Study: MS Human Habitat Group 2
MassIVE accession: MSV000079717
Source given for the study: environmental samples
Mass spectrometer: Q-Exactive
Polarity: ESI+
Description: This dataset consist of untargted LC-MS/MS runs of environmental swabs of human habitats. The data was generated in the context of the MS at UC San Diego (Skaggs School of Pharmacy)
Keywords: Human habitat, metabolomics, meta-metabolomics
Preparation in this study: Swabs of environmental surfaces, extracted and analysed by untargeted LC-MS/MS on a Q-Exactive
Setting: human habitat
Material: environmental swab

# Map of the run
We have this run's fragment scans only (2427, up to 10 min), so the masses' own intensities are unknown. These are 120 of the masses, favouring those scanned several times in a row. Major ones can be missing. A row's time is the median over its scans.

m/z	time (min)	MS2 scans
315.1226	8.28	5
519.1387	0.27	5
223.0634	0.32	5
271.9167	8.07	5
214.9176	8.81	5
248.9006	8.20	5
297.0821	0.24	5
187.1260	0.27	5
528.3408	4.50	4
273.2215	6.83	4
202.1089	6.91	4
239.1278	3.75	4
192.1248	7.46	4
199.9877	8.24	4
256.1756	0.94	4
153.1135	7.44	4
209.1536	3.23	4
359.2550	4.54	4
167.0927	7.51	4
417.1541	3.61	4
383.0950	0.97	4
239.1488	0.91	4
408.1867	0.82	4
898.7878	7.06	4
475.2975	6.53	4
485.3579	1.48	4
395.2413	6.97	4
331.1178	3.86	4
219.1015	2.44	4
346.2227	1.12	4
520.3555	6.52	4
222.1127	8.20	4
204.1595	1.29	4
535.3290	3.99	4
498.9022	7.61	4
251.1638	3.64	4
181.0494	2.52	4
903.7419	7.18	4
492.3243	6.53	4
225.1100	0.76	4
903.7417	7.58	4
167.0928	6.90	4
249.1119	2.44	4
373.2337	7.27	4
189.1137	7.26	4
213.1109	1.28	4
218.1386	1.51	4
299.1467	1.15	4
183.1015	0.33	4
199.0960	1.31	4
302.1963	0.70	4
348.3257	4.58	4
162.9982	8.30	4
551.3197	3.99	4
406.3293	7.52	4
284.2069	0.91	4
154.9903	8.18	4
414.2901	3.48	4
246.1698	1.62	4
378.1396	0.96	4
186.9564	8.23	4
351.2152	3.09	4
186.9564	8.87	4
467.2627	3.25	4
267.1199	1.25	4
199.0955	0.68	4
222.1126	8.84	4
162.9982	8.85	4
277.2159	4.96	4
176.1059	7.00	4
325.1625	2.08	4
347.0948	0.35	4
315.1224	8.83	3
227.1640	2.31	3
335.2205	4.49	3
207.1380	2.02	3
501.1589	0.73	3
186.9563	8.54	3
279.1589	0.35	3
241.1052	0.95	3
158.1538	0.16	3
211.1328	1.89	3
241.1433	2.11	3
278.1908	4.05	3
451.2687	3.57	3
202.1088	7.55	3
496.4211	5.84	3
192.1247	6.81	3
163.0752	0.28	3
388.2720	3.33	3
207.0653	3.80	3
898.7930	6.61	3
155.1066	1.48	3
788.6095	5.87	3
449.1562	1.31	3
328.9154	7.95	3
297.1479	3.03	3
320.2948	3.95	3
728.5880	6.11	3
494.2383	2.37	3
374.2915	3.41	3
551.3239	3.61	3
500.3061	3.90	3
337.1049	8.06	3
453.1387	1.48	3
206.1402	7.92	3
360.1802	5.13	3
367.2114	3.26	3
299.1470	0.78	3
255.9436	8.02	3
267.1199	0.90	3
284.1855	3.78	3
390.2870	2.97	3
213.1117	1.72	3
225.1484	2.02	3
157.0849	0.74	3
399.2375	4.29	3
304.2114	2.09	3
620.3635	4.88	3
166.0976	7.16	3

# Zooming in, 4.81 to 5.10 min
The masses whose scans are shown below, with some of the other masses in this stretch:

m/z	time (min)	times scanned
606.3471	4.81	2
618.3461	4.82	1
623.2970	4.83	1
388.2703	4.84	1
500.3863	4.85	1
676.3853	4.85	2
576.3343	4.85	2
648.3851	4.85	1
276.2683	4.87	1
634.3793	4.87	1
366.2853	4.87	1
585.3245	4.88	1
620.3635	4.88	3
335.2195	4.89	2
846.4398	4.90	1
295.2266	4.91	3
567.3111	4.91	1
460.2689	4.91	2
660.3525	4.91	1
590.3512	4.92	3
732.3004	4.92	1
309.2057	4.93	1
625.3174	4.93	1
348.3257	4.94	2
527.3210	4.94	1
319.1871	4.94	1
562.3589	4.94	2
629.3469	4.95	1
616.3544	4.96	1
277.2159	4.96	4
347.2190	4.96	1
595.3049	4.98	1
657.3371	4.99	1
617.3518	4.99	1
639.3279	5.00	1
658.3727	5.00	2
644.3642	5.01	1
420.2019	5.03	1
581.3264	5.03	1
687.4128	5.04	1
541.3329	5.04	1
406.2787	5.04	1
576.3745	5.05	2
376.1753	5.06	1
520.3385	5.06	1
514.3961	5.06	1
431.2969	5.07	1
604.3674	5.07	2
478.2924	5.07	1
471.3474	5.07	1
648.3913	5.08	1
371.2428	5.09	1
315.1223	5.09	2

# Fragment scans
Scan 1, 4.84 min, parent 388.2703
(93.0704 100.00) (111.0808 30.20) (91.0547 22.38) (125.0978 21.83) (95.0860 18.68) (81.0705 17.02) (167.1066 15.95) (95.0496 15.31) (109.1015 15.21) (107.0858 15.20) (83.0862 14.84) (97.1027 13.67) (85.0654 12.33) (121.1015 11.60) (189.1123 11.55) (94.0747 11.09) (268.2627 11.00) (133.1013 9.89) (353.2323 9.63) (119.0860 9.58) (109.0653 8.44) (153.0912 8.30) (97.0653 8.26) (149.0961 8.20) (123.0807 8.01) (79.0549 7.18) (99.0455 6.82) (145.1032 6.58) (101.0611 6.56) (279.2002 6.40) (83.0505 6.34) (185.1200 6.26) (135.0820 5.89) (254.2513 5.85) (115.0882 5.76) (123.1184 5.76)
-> Ion C20H38NO6+, likely [M+NH4]+ of C20H34O6; structure open. Confidence 0.80.
Peak formulas, by exact mass:
- 79.0549 C6H7+
- 81.0705 C6H9+
- 83.0862 C6H11+
- 85.0654 C5H9O+
- 91.0547 C7H7+
- 93.0704 C7H9+
- 95.0496 C6H7O+
- 95.0860 C7H11+
- 97.0653 C6H9O+
- 107.0858 C8H11+
- 109.0653 C7H9O+
- 109.1015 C8H13+
- 111.0808 C7H11O+
- 119.0860 C9H11+
- 121.1015 C9H13+
- 133.1013 C10H13+
- 149.0961 C10H13O+
- 153.0912 C9H13O2+
- 167.1066 C10H15O2+
- 189.1123 C9H17O4+ (C11H21NO2 lost)
- 353.2323 C20H33O5+ (H2O + NH3 lost)

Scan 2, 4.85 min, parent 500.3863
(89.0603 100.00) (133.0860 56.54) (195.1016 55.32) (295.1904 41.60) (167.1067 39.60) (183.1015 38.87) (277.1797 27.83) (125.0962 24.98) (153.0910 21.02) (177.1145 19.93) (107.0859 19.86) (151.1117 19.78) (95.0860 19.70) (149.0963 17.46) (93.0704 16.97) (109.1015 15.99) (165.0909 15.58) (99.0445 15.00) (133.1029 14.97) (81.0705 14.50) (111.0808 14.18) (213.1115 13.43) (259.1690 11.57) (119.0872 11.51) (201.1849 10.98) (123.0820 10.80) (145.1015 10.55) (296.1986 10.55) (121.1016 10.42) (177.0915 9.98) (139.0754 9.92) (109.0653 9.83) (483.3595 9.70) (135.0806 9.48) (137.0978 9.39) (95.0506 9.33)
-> Fragments with one fitting formula: 151.1117 C10H15O+, 149.0963 C10H13O+, 145.1015 C11H13+, 133.0860 C6H13O3+, 121.1016 C9H13+, 111.0808 C7H11O+, 109.1015 C8H13+, 109.0653 C7H9O+, 107.0859 C8H11+, 99.0445 C5H7O2+, 95.0860 C7H11+, 93.0704 C7H9+, 89.0603 C4H9O2+, 81.0705 C6H9+. Possible markers: 133.0860 (polyethylene glycol unit), 89.0603 (polyethylene glycol unit). No confident formula. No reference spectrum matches.

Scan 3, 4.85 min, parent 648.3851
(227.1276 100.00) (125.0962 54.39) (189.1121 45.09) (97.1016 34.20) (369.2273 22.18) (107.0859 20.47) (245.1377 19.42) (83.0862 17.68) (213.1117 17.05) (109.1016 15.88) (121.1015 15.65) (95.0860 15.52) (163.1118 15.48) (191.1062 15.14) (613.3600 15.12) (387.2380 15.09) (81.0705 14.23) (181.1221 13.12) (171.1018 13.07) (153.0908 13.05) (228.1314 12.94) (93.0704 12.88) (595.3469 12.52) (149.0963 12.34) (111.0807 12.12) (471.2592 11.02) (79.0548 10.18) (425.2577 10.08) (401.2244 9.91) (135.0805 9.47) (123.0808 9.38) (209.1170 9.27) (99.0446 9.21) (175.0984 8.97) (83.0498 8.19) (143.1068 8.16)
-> Fragments with one fitting formula: 171.1018 C9H15O3+, 163.1118 C11H15O+, 149.0963 C10H13O+, 143.1068 C8H15O2+, 121.1015 C9H13+, 111.0807 C7H11O+, 109.1016 C8H13+, 107.0859 C8H11+, 99.0446 C5H7O2+, 97.1016 C7H13+, 95.0860 C7H11+, 93.0704 C7H9+, 83.0862 C6H11+, 83.0498 C5H7O+, 81.0705 C6H9+, 79.0548 C6H7+. Candidate ion formulas, none certain: C34H54N3O9+, score 0.42. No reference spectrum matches.

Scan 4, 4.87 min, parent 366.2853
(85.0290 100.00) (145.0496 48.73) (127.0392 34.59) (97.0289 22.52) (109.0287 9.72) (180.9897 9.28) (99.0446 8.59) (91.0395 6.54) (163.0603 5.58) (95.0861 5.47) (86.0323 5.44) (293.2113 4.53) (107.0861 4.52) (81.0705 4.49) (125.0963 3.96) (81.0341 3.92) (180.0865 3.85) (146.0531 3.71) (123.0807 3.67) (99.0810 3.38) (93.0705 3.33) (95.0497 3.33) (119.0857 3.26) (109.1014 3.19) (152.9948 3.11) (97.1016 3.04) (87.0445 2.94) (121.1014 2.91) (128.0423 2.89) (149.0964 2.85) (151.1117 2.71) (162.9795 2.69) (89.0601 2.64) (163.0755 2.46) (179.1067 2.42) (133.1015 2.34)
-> Tentatively Lauryl glucoside, CCCCCCCCCCCCOC1OC(CO)C(O)C(O)C1O or a related isomer (C18H36O6, [M+NH4]+). Confidence 0.51.
Structure candidates for C18H36O6 [M+NH4]+, most likely first:
- Lauryl glucoside, CCCCCCCCCCCCOC1OC(CO)C(O)C(O)C1O (34%)
- 2-dodecan-2-yloxy-6-(hydroxymethyl)oxane-3,4,5-triol, CCCCCCCCCCC(C)OC1OC(CO)C(O)C(O)C1O (4%)
- none of these (62%)
Peak formulas, by exact mass:
- 81.0705 C6H9+
- 85.0290 C4H5O2+
- 91.0395 C3H7O3+
- 95.0861 C7H11+
- 97.0289 C5H5O2+
- 99.0446 C5H7O2+
- 107.0861 C8H11+
- 109.0287 C6H5O2+
- 127.0392 C6H7O3+
- 145.0496 C6H9O4+
- 163.0603 C6H11O5+

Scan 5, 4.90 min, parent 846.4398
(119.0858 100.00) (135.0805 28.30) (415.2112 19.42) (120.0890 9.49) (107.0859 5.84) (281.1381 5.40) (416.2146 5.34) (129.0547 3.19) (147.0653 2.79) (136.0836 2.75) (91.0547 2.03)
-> Fragments with one fitting formula: 119.0858 C9H11+, 107.0859 C8H11+. No confident formula. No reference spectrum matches.

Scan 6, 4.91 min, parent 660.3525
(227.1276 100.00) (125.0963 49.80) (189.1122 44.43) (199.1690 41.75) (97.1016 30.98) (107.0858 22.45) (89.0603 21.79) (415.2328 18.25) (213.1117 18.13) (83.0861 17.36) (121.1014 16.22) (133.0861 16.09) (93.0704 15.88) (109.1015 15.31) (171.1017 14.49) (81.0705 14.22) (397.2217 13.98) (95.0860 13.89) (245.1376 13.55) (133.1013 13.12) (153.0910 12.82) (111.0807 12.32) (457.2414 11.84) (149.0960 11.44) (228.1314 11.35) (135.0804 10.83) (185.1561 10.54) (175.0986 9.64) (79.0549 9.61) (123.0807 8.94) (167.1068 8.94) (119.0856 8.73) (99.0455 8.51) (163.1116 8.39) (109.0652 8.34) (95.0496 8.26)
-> Candidate ion formulas, none certain: C39H50NO8+, score 0.54. Top candidate: [M+H]+ of C39H49NO8. If C39H50NO8+: assigned ions: 415.2328 C21H35O8+, 397.2217 C21H33O7+, 227.1276 C12H19O4+, 213.1117 C11H17O4+, 199.1690 C12H23O2+, 189.1122 C9H17O4+, 171.1017 C9H15O3+, 167.1068 C10H15O2+, 163.1116 C11H15O+, 153.0910 C9H13O2+, 149.0960 C10H13O+, 133.1013 C10H13+, 121.1014 C9H13+, 119.0856 C9H11+, 111.0807 C7H11O+, 109.1015 C8H13+, 109.0652 C7H9O+, 107.0858 C8H11+, 97.1016 C7H13+, 95.0860 C7H11+, 95.0496 C6H7O+, 93.0704 C7H9+, 83.0861 C6H11+, 81.0705 C6H9+, 79.0549 C6H7+. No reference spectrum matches.

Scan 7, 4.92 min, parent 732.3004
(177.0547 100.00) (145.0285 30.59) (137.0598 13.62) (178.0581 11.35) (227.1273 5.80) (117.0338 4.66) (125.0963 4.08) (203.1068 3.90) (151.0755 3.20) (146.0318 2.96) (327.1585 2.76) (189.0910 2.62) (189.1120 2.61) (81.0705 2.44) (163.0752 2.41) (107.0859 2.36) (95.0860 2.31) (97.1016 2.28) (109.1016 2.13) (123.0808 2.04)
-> [M+NH4]+ of C40H42O12; best candidate, uncertain: COc1cc(C=CC(=O)OCC(Cc2ccc(O)c(OC)c2)C(COC(=O)C=Cc2ccc(O)c(OC)c2)Cc2ccc(O)c(OC)c2)ccc1O. Confidence 0.62. Likely class: Dibenzylbutane lignans.
Structure candidates for C40H42O12 [M+NH4]+, most likely first:
- COc1cc(C=CC(=O)OCC(Cc2ccc(O)c(OC)c2)C(COC(=O)C=Cc2ccc(O)c(OC)c2)Cc2ccc(O)c(OC)c2)ccc1O (62%)
- COc1ccc(C=CC(=O)OCC(Cc2ccc(O)c(OC)c2)C(COC(=O)C=Cc2ccc(O)c(OC)c2)Cc2ccc(O)c(OC)c2)cc1O (7%)
- none of these (31%)
Peak formulas, by exact mass:
- 117.0338 C8H5O+
- 137.0598 C8H9O2+
- 145.0285 C9H5O2+
- 177.0547 C10H9O3+
- 227.1273 C12H19O4+

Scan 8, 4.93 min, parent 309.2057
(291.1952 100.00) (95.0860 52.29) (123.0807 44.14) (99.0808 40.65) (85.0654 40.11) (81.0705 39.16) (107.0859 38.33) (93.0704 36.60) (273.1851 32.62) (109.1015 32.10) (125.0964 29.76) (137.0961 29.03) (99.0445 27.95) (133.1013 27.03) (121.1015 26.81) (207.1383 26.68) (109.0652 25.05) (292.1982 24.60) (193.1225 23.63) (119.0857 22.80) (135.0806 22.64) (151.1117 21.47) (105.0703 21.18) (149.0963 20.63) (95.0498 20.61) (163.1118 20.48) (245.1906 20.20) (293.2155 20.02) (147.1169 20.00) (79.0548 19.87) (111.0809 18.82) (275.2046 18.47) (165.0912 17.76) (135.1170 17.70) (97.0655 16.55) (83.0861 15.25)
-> Tentatively the lipid FA 18:4;O2 (C18H28O4, [M+H]+). Confidence 0.56.
Peak formulas, by exact mass:
- 79.0548 C6H7+
- 81.0705 C6H9+
- 83.0861 C6H11+
- 85.0654 C5H9O+
- 93.0704 C7H9+
- 95.0498 C6H7O+
- 95.0860 C7H11+
- 97.0655 C6H9O+
- 99.0445 C5H7O2+
- 99.0808 C6H11O+
- 105.0703 C8H9+
- 107.0859 C8H11+
- 109.0652 C7H9O+
- 109.1015 C8H13+
- 111.0809 C7H11O+ (C11H18O3 lost)
- 119.0857 C9H11+ (C9H18O4 lost)
- 121.1015 C9H13+ (C9H16O4 lost)
- 133.1013 C10H13+ (C8H16O4 lost)
- 135.1170 C10H15+ (C8H14O4 lost)
- 137.0961 C9H13O+ (C9H16O3 lost)
- 147.1169 C11H15+ (C7H14O4 lost)
- 149.0963 C10H13O+ (C8H16O3 lost)
- 151.1117 C10H15O+ (C8H14O3 lost)
- 163.1118 C11H15O+ (C7H14O3 lost)
- 165.0912 C10H13O2+ (C8H16O2 lost)
- 193.1225 C12H17O2+ (C6H12O2 lost)
- 207.1383 C13H19O2+ (C5H10O2 lost)
- 245.1906 C17H25O+ (CH2O2 + H2O lost)
- 273.1851 C18H25O2+ (2 H2O lost)
- 291.1952 C18H27O3+ (H2O lost)

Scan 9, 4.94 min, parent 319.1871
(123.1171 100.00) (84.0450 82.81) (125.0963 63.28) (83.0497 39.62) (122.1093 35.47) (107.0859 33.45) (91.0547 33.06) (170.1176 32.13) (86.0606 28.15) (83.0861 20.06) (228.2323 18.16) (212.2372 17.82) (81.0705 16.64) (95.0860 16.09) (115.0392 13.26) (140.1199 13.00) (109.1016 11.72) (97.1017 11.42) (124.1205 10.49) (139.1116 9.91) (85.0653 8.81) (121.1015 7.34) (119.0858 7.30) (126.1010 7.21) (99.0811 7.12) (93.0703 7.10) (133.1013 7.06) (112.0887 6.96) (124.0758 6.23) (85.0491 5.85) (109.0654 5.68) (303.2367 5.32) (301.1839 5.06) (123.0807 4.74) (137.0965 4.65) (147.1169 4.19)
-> Fragments with one fitting formula: 170.1176 C9H16NO2+, 139.1116 C9H15O+, 133.1013 C10H13+, 124.0758 C7H10NO+, 123.1171 C9H15+, 121.1015 C9H13+, 119.0858 C9H11+, 115.0392 C5H7O3+, 109.1016 C8H13+, 109.0654 C7H9O+, 107.0859 C8H11+, 99.0811 C6H11O+, 97.1017 C7H13+, 95.0860 C7H11+, 93.0703 C7H9+, 91.0547 C7H7+, 86.0606 C4H8NO+, 85.0653 C5H9O+, 84.0450 C4H6NO+, 83.0861 C6H11+, 83.0497 C5H7O+, 81.0705 C6H9+. Possible markers: 91.0547 (benzyl or tropylium), 84.0450 (glutamate or glutamine fragment). No confident formula. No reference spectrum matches.

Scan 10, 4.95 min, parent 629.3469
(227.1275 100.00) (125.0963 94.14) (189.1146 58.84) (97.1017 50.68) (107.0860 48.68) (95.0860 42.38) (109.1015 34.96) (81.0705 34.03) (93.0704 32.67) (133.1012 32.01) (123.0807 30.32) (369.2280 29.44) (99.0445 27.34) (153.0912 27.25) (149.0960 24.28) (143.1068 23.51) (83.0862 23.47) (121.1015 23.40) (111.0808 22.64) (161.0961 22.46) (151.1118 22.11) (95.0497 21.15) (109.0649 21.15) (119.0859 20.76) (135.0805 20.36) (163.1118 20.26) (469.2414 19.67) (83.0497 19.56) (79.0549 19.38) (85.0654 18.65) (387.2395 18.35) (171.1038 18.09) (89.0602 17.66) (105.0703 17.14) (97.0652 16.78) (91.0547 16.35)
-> Fragments with one fitting formula: 163.1118 C11H15O+, 151.1118 C10H15O+, 149.0960 C10H13O+, 143.1068 C8H15O2+, 133.1012 C10H13+, 121.1015 C9H13+, 119.0859 C9H11+, 111.0808 C7H11O+, 109.1015 C8H13+, 109.0649 C7H9O+, 107.0860 C8H11+, 105.0703 C8H9+, 99.0445 C5H7O2+, 97.1017 C7H13+, 97.0652 C6H9O+, 95.0860 C7H11+, 95.0497 C6H7O+, 93.0704 C7H9+, 91.0547 C7H7+, 89.0602 C4H9O2+, 85.0654 C5H9O+, 83.0862 C6H11+, 83.0497 C5H7O+, 81.0705 C6H9+. Possible markers: 91.0547 (benzyl or tropylium), 89.0602 (polyethylene glycol unit). No confident formula. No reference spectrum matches.

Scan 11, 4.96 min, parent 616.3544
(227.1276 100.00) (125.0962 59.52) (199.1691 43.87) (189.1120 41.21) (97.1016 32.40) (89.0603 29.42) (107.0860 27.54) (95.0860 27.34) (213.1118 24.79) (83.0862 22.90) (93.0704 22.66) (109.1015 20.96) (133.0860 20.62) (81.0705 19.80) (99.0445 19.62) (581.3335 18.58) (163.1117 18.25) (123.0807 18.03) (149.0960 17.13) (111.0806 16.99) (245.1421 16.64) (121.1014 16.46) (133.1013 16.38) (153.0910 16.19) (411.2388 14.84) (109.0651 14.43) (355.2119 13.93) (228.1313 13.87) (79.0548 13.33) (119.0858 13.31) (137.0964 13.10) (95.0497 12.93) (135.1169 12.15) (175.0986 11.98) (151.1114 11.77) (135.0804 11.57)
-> Fragments with one fitting formula: 163.1117 C11H15O+, 149.0960 C10H13O+, 137.0964 C9H13O+, 135.1169 C10H15+, 133.1013 C10H13+, 133.0860 C6H13O3+, 121.1014 C9H13+, 119.0858 C9H11+, 111.0806 C7H11O+, 109.1015 C8H13+, 109.0651 C7H9O+, 107.0860 C8H11+, 99.0445 C5H7O2+, 97.1016 C7H13+, 95.0860 C7H11+, 95.0497 C6H7O+, 93.0704 C7H9+, 89.0603 C4H9O2+, 83.0862 C6H11+, 81.0705 C6H9+, 79.0548 C6H7+. Possible markers: 133.0860 (polyethylene glycol unit), 89.0603 (polyethylene glycol unit). Candidate ion formulas, none certain: C27H54NO14+, score 0.45. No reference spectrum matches.

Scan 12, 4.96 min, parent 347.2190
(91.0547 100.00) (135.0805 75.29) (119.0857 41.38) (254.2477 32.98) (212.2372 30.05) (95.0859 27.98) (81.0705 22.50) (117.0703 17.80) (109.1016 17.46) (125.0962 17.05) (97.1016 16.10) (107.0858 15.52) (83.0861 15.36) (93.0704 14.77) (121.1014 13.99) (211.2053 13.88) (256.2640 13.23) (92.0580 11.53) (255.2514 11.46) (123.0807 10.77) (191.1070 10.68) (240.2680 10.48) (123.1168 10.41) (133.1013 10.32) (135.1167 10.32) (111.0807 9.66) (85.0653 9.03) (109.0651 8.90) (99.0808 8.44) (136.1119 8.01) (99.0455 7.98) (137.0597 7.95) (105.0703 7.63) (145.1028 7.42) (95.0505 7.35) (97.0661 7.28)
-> Ion formula probably C19H32NaO4+. Confidence 0.62.
Peak formulas, by exact mass:
- 81.0705 C6H9+
- 83.0861 C6H11+
- 85.0653 C5H9O+
- 91.0547 C7H7+
- 93.0704 C7H9+
- 95.0859 C7H11+
- 97.1016 C7H13+
- 99.0808 C6H11O+
- 105.0703 C8H9+
- 107.0858 C8H11+
- 109.0651 C7H9O+
- 109.1016 C8H13+
- 111.0807 C7H11O+
- 117.0703 C9H9+
- 119.0857 C9H11+
- 121.1014 C9H13+
- 123.1168 C9H15+
- 133.1013 C10H13+
- 135.1167 C10H15+
- 137.0597 C8H9O2+
- 191.1070 C12H15O2+
- 211.2053 C14H27O+ (C5H5NaO3 lost)

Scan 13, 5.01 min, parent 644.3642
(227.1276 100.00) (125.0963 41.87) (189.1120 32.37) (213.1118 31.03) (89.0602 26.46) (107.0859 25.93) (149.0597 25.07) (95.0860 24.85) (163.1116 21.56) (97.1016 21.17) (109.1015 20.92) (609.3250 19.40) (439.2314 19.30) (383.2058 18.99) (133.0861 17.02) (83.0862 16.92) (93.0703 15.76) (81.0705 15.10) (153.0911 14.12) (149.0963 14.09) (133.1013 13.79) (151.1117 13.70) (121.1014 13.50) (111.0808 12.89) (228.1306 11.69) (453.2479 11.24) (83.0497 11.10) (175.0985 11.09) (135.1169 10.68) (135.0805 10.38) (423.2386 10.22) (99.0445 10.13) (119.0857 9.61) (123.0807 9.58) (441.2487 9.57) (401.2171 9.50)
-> Ion formula probably C30H55NNaO12+. This ion alone may not settle the call. Confidence 0.51.
Peak formulas, by exact mass:
- 81.0705 C6H9+
- 83.0497 C5H7O+
- 83.0862 C6H11+
- 89.0602 C4H9O2+
- 93.0703 C7H9+
- 95.0860 C7H11+
- 97.1016 C7H13+
- 99.0445 C5H7O2+
- 107.0859 C8H11+
- 109.1015 C8H13+
- 111.0808 C7H11O+
- 119.0857 C9H11+
- 121.1014 C9H13+
- 133.0861 C6H13O3+
- 133.1013 C10H13+
- 135.1169 C10H15+
- 149.0597 C9H9O2+
- 149.0963 C10H13O+
- 151.1117 C10H15O+
- 153.0911 C9H13O2+
- 163.1116 C11H15O+
- 175.0985 C11H13NO+•
- 189.1120 C9H17O4+
- 213.1118 C11H17O4+
- 227.1276 C12H19O4+
- 401.2171 C20H33O8+
- 439.2314 C21H36NaO8+
- 441.2487 C23H37O8+
- 453.2479 C22H38NaO8+ (C8H17NO4 lost)

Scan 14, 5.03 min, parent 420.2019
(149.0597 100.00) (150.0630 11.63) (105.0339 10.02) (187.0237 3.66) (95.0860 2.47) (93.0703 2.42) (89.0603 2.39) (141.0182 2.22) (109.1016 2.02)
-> [M+NH4]+ of C22H26O7; best candidate, uncertain: 2-[2-[2-(2-benzoyloxyethoxy)ethoxy]ethoxy]ethyl benzoate, O=C(OCCOCCOCCOCCOC(=O)c1ccccc1)c1ccccc1. Confidence 0.64. Likely class: Benzene and substituted derivatives.
Structure candidates for C22H26O7 [M+NH4]+, most likely first:
- 2-[2-[2-(2-benzoyloxyethoxy)ethoxy]ethoxy]ethyl benzoate, O=C(OCCOCCOCCOCCOC(=O)c1ccccc1)c1ccccc1 (64%)
- none of these (36%)
Peak formulas, by exact mass:
- 105.0339 C7H5O+
- 149.0597 C9H9O2+

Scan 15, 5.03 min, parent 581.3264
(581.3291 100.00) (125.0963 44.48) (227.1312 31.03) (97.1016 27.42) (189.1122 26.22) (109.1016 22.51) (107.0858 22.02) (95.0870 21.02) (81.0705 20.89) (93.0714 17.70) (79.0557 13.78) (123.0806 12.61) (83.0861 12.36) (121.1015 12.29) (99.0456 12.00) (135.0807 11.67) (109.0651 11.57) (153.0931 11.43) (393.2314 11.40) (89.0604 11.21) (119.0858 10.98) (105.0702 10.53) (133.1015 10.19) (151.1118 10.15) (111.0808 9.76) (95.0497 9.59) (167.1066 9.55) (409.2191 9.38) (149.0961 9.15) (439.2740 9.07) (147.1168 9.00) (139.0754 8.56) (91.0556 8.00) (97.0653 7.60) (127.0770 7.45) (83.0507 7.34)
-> Fragments with one fitting formula: 151.1118 C10H15O+, 149.0961 C10H13O+, 147.1168 C11H15+, 133.1015 C10H13+, 121.1015 C9H13+, 119.0858 C9H11+, 111.0808 C7H11O+, 109.1016 C8H13+, 109.0651 C7H9O+, 107.0858 C8H11+, 105.0702 C8H9+, 97.1016 C7H13+, 97.0653 C6H9O+, 95.0497 C6H7O+, 89.0604 C4H9O2+, 83.0861 C6H11+, 81.0705 C6H9+. Possible markers: 89.0604 (polyethylene glycol unit). No confident formula. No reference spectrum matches.

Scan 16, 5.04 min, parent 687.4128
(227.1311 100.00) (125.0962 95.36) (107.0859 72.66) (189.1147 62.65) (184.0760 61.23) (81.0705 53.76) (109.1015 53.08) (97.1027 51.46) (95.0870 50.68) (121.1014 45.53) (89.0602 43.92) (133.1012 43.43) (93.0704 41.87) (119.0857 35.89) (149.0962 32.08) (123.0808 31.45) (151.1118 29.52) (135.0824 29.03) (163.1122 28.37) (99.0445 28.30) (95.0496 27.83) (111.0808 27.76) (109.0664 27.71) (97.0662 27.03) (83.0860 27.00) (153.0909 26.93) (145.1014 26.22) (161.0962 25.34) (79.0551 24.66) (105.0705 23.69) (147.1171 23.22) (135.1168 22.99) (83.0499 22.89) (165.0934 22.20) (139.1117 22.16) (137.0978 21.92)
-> Fragments with one fitting formula: 163.1122 C11H15O+, 151.1118 C10H15O+, 149.0962 C10H13O+, 147.1171 C11H15+, 145.1014 C11H13+, 139.1117 C9H15O+, 135.1168 C10H15+, 133.1012 C10H13+, 121.1014 C9H13+, 119.0857 C9H11+, 111.0808 C7H11O+, 109.1015 C8H13+, 107.0859 C8H11+, 105.0705 C8H9+, 99.0445 C5H7O2+, 95.0496 C6H7O+, 93.0704 C7H9+, 89.0602 C4H9O2+, 83.0860 C6H11+, 81.0705 C6H9+. Possible markers: 89.0602 (polyethylene glycol unit). No confident formula. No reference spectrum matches.

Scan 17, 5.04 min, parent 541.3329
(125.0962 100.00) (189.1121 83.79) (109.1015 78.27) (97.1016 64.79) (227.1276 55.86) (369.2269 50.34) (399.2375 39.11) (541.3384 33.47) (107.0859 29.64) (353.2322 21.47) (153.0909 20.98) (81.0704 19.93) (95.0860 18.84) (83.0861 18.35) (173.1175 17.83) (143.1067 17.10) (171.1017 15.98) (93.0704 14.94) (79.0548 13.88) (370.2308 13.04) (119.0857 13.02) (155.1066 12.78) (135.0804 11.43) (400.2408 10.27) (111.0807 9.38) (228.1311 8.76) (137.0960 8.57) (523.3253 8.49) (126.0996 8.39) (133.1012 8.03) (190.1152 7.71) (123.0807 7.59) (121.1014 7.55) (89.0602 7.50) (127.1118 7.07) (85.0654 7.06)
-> Candidate ion formulas, none certain: C24H49N2O11+, score 0.76. If C24H49N2O11+: fragment formulas: 399.2375 C21H35O7+, 227.1276 C12H19O4+, 189.1121 C9H17O4+, 173.1175 C9H17O3+, 171.1017 C9H15O3+, 155.1066 C9H15O2+, 153.0909 C9H13O2+, 143.1067 C8H15O2+, 137.0960 C9H13O+, 133.1012 C10H13+, 127.1118 C8H15O+, 121.1014 C9H13+, 119.0857 C9H11+, 111.0807 C7H11O+, 109.1015 C8H13+, 107.0859 C8H11+, 97.1016 C7H13+, 95.0860 C7H11+, 93.0704 C7H9+, 89.0602 C4H9O2+, 85.0654 C5H9O+, 83.0861 C6H11+, 81.0704 C6H9+, 79.0548 C6H7+. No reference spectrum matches.

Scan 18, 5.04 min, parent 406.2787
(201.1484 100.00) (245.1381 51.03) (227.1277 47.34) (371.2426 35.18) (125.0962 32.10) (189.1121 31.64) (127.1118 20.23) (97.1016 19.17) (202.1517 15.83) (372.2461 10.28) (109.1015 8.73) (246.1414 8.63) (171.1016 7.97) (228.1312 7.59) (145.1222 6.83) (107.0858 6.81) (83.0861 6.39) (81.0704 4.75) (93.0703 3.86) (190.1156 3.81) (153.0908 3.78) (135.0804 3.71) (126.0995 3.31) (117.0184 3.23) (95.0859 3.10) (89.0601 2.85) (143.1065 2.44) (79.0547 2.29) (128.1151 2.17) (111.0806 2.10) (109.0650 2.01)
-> Ion formula probably C20H40NO7+.
Peak formulas, by exact mass:
- 81.0704 C6H9+
- 83.0861 C6H11+
- 97.1016 C7H13+
- 107.0858 C8H11+
- 109.1015 C8H13+
- 127.1118 C8H15O+
- 145.1222 C8H17O2+
- 171.1016 C9H15O3+
- 189.1121 C9H17O4+
- 201.1484 C11H21O3+
- 245.1381 C12H21O5+ (C8H19NO2 lost)
- 371.2426 C20H35O6+ (H2O + NH3 lost)

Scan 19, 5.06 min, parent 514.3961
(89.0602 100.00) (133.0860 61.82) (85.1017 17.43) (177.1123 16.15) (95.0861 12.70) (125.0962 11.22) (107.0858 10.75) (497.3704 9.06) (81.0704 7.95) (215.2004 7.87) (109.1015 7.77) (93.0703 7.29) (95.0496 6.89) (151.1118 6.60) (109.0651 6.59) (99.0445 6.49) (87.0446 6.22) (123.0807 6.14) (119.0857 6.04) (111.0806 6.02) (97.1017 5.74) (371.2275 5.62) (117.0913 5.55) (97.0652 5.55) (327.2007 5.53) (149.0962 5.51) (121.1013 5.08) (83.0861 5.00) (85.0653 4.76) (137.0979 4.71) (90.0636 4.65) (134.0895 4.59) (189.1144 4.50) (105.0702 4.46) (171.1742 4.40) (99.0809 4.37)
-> [M+NH4]+ of C25H52O9; best candidate, uncertain: CCCCCCCCCOCCOCCOCCOCCOCCOCCOCCOCCO. Confidence 0.58.
Structure candidates for C25H52O9 [M+NH4]+, most likely first:
- CCCCCCCCCOCCOCCOCCOCCOCCOCCOCCOCCO (58%)
- none of these (42%)
Peak formulas, by exact mass:
- 81.0704 C6H9+
- 83.0861 C6H11+
- 85.0653 C5H9O+
- 85.1017 C6H13+
- 87.0446 C4H7O2+
- 89.0602 C4H9O2+
- 93.0703 C7H9+
- 95.0496 C6H7O+
- 95.0861 C7H11+
- 97.0652 C6H9O+
- 97.1017 C7H13+
- 99.0445 C5H7O2+
- 99.0809 C6H11O+
- 105.0702 C8H9+
- 107.0858 C8H11+
- 109.0651 C7H9O+
- 109.1015 C8H13+
- 111.0806 C7H11O+
- 117.0913 C6H13O2+
- 119.0857 C9H11+
- 121.1013 C9H13+
- 133.0860 C6H13O3+
- 149.0962 C10H13O+
- 151.1118 C10H15O+
- 171.1742 C11H23O+
- 177.1123 C8H17O4+
- 215.2004 C13H27O2+
- 327.2007 C14H31O8+ (C11H25NO lost)
- 371.2275 C16H35O9+ (C9H21N lost)
- 497.3704 C25H53O9+ (NH3 lost)

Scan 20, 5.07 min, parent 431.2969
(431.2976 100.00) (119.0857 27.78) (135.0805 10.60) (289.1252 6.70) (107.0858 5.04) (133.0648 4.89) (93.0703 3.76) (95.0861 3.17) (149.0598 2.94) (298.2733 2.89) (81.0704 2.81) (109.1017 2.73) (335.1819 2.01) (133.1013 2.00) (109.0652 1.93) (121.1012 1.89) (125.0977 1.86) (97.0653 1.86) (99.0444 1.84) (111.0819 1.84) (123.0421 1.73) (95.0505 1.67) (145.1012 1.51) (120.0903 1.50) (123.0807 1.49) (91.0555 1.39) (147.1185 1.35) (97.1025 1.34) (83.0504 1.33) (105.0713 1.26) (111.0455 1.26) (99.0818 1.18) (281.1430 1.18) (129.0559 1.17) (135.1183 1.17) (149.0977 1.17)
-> Fragments with one fitting formula: 145.1012 C11H13+, 133.1013 C10H13+, 121.1012 C9H13+, 119.0857 C9H11+, 109.1017 C8H13+, 109.0652 C7H9O+, 107.0858 C8H11+, 99.0444 C5H7O2+, 97.0653 C6H9O+, 95.0861 C7H11+, 93.0703 C7H9+, 81.0704 C6H9+. No confident formula. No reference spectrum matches.

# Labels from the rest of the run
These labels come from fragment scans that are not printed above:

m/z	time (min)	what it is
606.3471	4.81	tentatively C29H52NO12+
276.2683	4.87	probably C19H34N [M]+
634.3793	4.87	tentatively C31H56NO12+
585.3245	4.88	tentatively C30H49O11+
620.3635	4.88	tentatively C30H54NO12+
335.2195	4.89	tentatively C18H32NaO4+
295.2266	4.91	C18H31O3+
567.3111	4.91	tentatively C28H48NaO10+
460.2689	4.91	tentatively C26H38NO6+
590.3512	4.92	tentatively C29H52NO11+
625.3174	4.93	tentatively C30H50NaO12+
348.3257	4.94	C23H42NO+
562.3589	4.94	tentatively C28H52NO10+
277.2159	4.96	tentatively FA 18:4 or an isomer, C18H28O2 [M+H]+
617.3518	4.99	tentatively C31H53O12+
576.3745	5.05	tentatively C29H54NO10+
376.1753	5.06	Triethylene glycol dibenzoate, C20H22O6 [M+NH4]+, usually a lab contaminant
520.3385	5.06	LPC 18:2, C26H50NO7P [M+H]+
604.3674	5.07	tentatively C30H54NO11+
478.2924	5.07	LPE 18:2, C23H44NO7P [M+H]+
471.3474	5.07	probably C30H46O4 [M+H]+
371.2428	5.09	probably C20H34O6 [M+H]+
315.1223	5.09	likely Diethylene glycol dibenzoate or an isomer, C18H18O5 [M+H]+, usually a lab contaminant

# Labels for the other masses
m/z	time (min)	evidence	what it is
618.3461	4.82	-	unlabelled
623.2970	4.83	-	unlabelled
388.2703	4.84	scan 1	probably C20H34O6 [M+NH4]+
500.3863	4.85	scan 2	unlabelled
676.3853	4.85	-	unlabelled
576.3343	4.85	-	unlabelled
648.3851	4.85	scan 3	unlabelled
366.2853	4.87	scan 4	tentatively Lauryl glucoside or an isomer, C18H36O6 [M+NH4]+, usually a lab contaminant
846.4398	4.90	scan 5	unlabelled
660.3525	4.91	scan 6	unlabelled
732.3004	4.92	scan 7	tentatively COc1cc(C=CC(=O)OCC(Cc2ccc(O)c(OC)c2)C(COC(=O)C=Cc2ccc(O)c(OC)c2)Cc2ccc(O)c(OC)c2)ccc1O, C40H42O12 [M+NH4]+
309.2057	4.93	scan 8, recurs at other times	tentatively FA 18:4;O2, C18H28O4 [M+H]+ (perhaps background, or a peak's tail)
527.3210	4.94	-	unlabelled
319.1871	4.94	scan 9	unlabelled
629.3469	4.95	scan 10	unlabelled
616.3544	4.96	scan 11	unlabelled
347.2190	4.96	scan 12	tentatively C19H32NaO4+
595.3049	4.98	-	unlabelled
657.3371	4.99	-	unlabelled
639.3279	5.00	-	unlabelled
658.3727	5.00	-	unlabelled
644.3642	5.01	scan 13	tentatively C30H55NNaO12+
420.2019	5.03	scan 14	tentatively 2-[2-[2-(2-benzoyloxyethoxy)ethoxy]ethoxy]ethyl benzoate, C22H26O7 [M+NH4]+, usually a lab contaminant
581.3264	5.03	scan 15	unlabelled
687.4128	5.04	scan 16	unlabelled
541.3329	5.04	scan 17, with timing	probably [M+2Na-H]+ of the molecule that gives 514.3961 (tentatively CCCCCCCCCOCCOCCOCCOCCOCCOCCOCCOCCO), usually a lab contaminant
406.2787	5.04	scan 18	tentatively C20H40NO7+
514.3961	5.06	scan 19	tentatively CCCCCCCCCOCCOCCOCCOCCOCCOCCOCCOCCO, C25H52O9 [M+NH4]+, usually a lab contaminant
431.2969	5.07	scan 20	unlabelled
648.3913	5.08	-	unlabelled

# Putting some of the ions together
- At 5.06 min, 2 masses probably come from one molecule, tentatively CCCCCCCCCOCCOCCOCCOCCOCCOCCOCCOCCO (C25H52O9), usually a lab contaminant: 514.3961 [M+NH4]+ and 541.3329 [M+2Na-H]+.